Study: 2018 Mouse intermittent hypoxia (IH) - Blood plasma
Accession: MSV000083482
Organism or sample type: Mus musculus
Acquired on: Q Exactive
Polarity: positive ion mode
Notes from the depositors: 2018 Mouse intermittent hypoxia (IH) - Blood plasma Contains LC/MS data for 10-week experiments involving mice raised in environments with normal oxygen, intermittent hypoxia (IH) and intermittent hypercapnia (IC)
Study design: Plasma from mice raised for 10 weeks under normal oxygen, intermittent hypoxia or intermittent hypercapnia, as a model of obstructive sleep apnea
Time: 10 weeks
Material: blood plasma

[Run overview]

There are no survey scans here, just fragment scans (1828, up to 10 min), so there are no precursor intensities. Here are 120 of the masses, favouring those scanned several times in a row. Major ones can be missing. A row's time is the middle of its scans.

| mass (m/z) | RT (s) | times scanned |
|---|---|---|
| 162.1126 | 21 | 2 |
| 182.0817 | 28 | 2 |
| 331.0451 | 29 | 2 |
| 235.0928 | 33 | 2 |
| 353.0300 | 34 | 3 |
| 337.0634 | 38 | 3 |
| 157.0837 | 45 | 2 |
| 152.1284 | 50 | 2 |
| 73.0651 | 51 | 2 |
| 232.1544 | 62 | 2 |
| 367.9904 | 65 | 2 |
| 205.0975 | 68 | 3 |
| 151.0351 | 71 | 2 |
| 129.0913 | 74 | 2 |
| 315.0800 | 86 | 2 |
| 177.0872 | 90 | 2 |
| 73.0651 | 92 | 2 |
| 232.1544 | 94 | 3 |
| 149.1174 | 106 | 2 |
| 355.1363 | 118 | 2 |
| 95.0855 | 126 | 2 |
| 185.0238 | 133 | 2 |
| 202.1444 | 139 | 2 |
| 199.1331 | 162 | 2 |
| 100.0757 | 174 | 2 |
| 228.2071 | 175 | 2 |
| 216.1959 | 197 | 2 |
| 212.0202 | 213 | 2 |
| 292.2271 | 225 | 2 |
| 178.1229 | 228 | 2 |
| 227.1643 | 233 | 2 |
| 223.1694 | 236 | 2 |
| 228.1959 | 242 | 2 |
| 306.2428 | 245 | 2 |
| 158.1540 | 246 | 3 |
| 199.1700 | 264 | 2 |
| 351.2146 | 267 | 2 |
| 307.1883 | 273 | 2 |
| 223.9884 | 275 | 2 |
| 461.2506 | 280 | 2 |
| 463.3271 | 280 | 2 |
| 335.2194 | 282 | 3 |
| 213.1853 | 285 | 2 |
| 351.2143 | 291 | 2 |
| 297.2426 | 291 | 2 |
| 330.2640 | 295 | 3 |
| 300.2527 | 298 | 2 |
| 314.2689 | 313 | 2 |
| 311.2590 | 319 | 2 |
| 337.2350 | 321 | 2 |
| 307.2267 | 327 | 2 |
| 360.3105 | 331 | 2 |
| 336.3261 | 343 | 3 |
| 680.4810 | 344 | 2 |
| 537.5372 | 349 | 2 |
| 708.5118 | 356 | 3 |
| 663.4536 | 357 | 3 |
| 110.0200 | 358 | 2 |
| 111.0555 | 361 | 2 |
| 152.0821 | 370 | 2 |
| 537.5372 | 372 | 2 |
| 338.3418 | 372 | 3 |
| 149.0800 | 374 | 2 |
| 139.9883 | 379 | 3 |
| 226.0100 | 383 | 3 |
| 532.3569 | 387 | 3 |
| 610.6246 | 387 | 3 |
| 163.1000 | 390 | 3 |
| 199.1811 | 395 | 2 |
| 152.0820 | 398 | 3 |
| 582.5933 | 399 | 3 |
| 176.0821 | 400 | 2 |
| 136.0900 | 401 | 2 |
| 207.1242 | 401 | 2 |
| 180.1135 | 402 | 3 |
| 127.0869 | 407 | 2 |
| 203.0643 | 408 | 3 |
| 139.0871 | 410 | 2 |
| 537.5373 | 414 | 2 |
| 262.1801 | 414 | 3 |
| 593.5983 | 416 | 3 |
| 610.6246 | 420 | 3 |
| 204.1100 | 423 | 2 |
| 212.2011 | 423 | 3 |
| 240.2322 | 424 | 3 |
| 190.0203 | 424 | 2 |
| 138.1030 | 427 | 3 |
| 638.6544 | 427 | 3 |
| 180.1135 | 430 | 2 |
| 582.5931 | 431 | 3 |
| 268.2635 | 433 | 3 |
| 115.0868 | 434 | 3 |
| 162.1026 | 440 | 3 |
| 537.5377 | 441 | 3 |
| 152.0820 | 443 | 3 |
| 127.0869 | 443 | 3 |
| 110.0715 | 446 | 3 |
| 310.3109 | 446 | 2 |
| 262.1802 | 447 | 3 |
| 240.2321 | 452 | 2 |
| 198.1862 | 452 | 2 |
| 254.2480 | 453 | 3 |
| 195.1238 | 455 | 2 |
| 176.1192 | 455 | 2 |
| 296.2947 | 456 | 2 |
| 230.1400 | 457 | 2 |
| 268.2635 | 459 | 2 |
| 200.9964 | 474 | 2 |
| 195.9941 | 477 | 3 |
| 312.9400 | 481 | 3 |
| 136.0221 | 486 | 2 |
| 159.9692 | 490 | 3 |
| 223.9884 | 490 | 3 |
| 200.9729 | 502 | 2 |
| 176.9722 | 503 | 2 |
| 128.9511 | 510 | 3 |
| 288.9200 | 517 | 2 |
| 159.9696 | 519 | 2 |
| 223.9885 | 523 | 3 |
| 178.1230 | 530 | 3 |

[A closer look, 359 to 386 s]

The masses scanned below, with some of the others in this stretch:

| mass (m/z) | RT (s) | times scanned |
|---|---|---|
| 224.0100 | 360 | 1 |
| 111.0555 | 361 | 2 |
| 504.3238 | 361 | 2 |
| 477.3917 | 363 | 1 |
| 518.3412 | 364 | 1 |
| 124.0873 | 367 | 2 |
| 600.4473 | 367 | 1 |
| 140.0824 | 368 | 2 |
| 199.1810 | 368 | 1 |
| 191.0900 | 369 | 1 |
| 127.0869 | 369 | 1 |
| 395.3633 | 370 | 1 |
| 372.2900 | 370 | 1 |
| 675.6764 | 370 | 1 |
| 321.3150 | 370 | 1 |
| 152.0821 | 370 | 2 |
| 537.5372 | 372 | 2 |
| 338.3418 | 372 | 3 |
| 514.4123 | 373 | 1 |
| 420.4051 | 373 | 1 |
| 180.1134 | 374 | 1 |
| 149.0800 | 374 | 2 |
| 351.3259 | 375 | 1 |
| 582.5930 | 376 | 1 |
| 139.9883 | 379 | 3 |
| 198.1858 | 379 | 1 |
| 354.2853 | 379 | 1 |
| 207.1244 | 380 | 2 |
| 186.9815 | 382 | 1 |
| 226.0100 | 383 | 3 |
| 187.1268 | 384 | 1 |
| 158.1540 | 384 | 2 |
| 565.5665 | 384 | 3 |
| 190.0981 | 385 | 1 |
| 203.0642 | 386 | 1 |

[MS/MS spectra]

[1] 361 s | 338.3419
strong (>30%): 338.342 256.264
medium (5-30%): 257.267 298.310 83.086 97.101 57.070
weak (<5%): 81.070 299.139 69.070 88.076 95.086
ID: Likely N-cyclohexylhexadecanamide, CCCCCCCCCCCCCCCC(=O)NC1CCCCC1 or a close isomer (C22H43NO, [M+H]+). (p = 0.71).
Peaks:
- 57.070 C4H9+
- 69.070 C5H9+
- 81.070 C6H9+
- 83.086 C6H11+
- 88.076 C4H10NO+
- 95.086 C7H11+
- 97.101 C7H13+
- 256.264 C16H34NO+ (C6H10 lost)
- 298.310 C19H40NO+ (C3H4 lost)
- 338.342 C22H44NO+ precursor

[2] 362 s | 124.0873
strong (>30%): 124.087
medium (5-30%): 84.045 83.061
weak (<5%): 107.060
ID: Ion C6H10N3+, likely [M+H]+ of C6H9N3; structure open.

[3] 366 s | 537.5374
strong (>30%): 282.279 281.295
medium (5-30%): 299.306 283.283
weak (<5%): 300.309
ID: [M+H]+ of C34H68N2O2; a weak lead is N-[2-(hexadecanoylamino)ethyl]hexadecanamide, CCCCCCCCCCCCCCCC(=O)NCCNC(=O)CCCCCCCCCCCCCCC or something close to it. (p = 0.68). Likely class: Fatty Acyls.
Peaks:
- 281.295 C18H37N2+
- 282.279 C18H36NO+
- 299.306 C18H39N2O+

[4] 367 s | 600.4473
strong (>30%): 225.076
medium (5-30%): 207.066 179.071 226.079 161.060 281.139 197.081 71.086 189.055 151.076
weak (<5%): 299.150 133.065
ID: Ion C33H62NO8+, likely [M+NH4]+ of C33H58O8; structure open. (p = 0.82). Likely class: Carboxylic acids and derivatives.
Peaks:
- 71.086 C5H11+
- 133.065 C9H9O+
- 151.076 C9H11O2+
- 161.060 C10H9O2+
- 179.071 C10H11O3+
- 189.055 C11H9O3+
- 197.081 C10H13O4+
- 207.066 C11H11O4+
- 225.076 C11H13O5+
- 281.139 C15H21O5+
- 299.150 C15H23O6+

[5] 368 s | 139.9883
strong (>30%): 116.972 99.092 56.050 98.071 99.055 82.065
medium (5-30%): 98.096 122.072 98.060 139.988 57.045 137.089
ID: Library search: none. Formula: undetermined.

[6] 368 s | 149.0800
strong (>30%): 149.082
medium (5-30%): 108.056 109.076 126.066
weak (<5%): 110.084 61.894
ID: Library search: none. Formula: undetermined.

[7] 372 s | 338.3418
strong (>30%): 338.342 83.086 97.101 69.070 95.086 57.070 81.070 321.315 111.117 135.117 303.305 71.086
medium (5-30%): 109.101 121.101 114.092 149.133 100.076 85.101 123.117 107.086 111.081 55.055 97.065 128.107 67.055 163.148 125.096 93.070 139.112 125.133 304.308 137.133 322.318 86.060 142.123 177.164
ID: Composition C22H44NO+; not identified further. Possibly formed in the source. (p = 1.00).
Peaks:
- 55.055 C4H7+
- 57.070 C4H9+
- 67.055 C5H7+
- 69.070 C5H9+
- 71.086 C5H11+
- 81.070 C6H9+
- 83.086 C6H11+
- 85.101 C6H13+
- 86.060 C4H8NO+
- 93.070 C7H9+
- 95.086 C7H11+
- 97.065 C6H9O+
- 97.101 C7H13+
- 100.076 C5H10NO+
- 107.086 C8H11+
- 109.101 C8H13+
- 111.081 C7H11O+
- 111.117 C8H15+
- 114.092 C6H12NO+
- 121.101 C9H13+
- 123.117 C9H15+
- 125.096 C8H13O+
- 125.133 C9H17+
- 128.107 C7H14NO+
- 135.117 C10H15+
- 137.133 C10H17+
- 139.112 C9H15O+
- 142.123 C8H16NO+
- 149.133 C11H17+
- 163.148 C12H19+
- 177.164 C13H21+
- 303.305 C22H39+ (H2O + NH3 lost)
- 321.315 C22H41O+ (NH3 lost)
- 338.342 C22H44NO+ precursor

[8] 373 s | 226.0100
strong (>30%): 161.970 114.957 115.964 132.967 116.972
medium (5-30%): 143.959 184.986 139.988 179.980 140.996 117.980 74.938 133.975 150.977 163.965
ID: Reads as inorganic or metal-containing ion. (p = 0.80)

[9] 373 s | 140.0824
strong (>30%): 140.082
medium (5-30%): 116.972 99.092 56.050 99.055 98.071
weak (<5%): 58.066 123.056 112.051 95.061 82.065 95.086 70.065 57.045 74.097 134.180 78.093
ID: Ion C6H10N3O+, likely [M+H]+ of C6H9N3O; structure open.

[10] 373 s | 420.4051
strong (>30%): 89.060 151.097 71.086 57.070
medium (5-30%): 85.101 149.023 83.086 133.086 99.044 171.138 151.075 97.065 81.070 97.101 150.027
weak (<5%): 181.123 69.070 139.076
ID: Ion C24H54NO4+, likely [M+NH4]+ of C24H50O4; structure open. (p = 0.94).
Peaks:
- 57.070 C4H9+
- 69.070 C5H9+
- 71.086 C5H11+
- 81.070 C6H9+
- 83.086 C6H11+
- 85.101 C6H13+
- 97.065 C6H9O+
- 97.101 C7H13+
- 99.044 C5H7O2+
- 151.097 C6H15O4+
- 171.138 C10H19O2+
Structure candidates for C24H50O4 [M+NH4]+, most likely first:
- 2-[2-(2-octadecoxyethoxy)ethoxy]ethanol, CCCCCCCCCCCCCCCCCCOCCOCCOCCO: 0.23
- CC(C)CCCCCCCCCCCCCCCOCCOCCOCCO (in silico): 0.04
- none of these: 0.73

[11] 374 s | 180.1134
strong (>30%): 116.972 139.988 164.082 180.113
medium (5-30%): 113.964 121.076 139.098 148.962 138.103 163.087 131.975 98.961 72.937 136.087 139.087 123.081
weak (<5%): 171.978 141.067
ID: Tentative composition C9H14N3O+. Another ion of the same compound would help confirm this. Some main peaks are unassigned, so the spectrum may be mixed.

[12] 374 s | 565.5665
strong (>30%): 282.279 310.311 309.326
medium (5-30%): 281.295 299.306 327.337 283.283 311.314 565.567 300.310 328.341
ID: Likely N-[2-(hexadecanoylamino)ethyl]octadecanamide, CCCCCCCCCCCCCCCCCC(=O)NCCNC(=O)CCCCCCCCCCCCCCC or a close isomer (C36H72N2O2, [M+H]+). (p = 0.73).
Peaks:
- 281.295 C18H37N2+
- 282.279 C18H36NO+
- 299.306 C18H39N2O+
- 309.326 C20H41N2+
- 310.311 C20H40NO+
- 327.337 C20H43N2O+
- 565.567 C36H73N2O2+ precursor

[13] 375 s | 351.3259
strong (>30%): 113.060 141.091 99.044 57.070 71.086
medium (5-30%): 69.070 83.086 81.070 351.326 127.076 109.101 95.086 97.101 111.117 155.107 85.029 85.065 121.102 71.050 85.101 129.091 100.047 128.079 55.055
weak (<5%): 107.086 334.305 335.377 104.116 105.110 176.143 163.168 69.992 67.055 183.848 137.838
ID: Tentative composition C23H43O2+. (p = 0.81).
Peaks:
- 55.055 C4H7+
- 57.070 C4H9+
- 67.055 C5H7+
- 69.070 C5H9+
- 71.050 C4H7O+
- 71.086 C5H11+
- 81.070 C6H9+
- 83.086 C6H11+
- 85.029 C4H5O2+
- 85.065 C5H9O+
- 85.101 C6H13+
- 95.086 C7H11+
- 97.101 C7H13+
- 99.044 C5H7O2+
- 107.086 C8H11+
- 109.101 C8H13+
- 111.117 C8H15+
- 113.060 C6H9O2+
- 121.102 C9H13+
- 127.076 C7H11O2+
- 129.091 C7H13O2+
- 141.091 C8H13O2+
- 155.107 C9H15O2+
- 351.326 C23H43O2+ precursor

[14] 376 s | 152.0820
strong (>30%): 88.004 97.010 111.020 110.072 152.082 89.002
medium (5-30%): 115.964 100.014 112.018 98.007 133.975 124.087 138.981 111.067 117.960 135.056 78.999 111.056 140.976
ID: Tentative composition C7H10N3O+. This scan alone may not settle the call. Some main peaks are unassigned, so the spectrum may be mixed.

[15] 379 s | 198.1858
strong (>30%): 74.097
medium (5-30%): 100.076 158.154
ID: Ion C12H24NO+, likely [M+H]+ of C12H23NO; structure open. (p = 0.75).
Peaks:
- 74.097 C4H12N+
- 100.076 C5H10NO+ (C7H14 lost)
- 158.154 C9H20NO+ (C3H4 lost)

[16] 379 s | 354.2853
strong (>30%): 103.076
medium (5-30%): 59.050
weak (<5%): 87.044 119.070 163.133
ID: Ion C17H40NO6+, likely [M+NH4]+ of C17H36O6; structure open. (p = 0.93).
Peaks:
- 59.050 C3H7O+
- 87.044 C4H7O2+
- 103.076 C5H11O2+
- 119.070 C5H11O3+
- 163.133 C8H19O3+
Structure candidates for C17H36O6 [M+NH4]+, most likely first:
- CCCCOCCOCCOCOCCOCCOCCCC: 0.40
- none of these: 0.60

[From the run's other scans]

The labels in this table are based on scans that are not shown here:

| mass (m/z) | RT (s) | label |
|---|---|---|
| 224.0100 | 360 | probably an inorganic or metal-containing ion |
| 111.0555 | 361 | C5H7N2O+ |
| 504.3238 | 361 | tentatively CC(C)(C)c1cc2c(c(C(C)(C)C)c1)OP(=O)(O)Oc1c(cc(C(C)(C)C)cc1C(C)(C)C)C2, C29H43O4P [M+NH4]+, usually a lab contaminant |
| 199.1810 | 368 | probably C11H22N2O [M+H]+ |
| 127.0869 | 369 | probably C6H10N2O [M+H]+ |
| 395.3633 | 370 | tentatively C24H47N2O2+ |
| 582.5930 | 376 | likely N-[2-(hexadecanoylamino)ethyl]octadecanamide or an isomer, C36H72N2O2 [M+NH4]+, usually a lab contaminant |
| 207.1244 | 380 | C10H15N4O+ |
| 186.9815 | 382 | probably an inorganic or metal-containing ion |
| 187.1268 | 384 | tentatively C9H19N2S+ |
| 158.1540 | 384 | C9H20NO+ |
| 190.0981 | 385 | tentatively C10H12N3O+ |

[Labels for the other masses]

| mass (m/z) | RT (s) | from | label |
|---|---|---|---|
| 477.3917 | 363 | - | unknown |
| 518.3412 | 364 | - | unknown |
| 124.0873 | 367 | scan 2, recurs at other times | probably C6H9N3 [M+H]+ (perhaps background, or a peak's tail) |
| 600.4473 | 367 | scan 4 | probably C33H58O8 [M+NH4]+ |
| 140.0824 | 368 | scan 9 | probably C6H9N3O [M+H]+ |
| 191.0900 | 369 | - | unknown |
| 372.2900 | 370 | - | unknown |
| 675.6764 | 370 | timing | probably [2M+H]+ of the molecule that gives 338.3418 (likely N-cyclohexylhexadecanamide or an isomer), usually a lab contaminant |
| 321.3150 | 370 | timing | probably [M+H-NH3]+ of the molecule that gives 338.3418 (likely N-cyclohexylhexadecanamide or an isomer), usually a lab contaminant |
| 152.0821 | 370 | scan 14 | tentatively C7H10N3O+ (the spectrum may be mixed) |
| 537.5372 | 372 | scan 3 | tentatively N-[2-(hexadecanoylamino)ethyl]hexadecanamide or an isomer, C34H68N2O2 [M+H]+, usually a lab contaminant |
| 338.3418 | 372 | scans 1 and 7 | likely N-cyclohexylhexadecanamide or an isomer, C22H43NO [M+H]+, usually a lab contaminant |
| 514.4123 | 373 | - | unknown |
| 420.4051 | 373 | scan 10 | probably C24H50O4 [M+NH4]+ |
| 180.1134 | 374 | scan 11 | tentatively C9H14N3O+ (the spectrum may be mixed) |
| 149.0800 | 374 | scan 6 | unknown |
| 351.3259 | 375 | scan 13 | tentatively C23H43O2+ |
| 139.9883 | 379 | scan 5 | unknown |
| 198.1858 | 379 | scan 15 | probably C12H23NO [M+H]+ |
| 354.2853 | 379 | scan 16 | probably C17H36O6 [M+NH4]+ |
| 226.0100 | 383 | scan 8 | probably an inorganic or metal-containing ion |
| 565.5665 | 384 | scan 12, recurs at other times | likely N-[2-(hexadecanoylamino)ethyl]octadecanamide or an isomer, C36H72N2O2 [M+H]+, usually a lab contaminant (perhaps background, or a peak's tail) |
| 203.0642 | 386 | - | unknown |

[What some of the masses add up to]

- At 372 s, 3 masses probably come from one molecule, likely N-cyclohexylhexadecanamide or an isomer (C22H43NO), usually a lab contaminant: 338.3418 [M+H]+, 675.6764 [2M+H]+ and 321.3150 [M+H-NH3]+.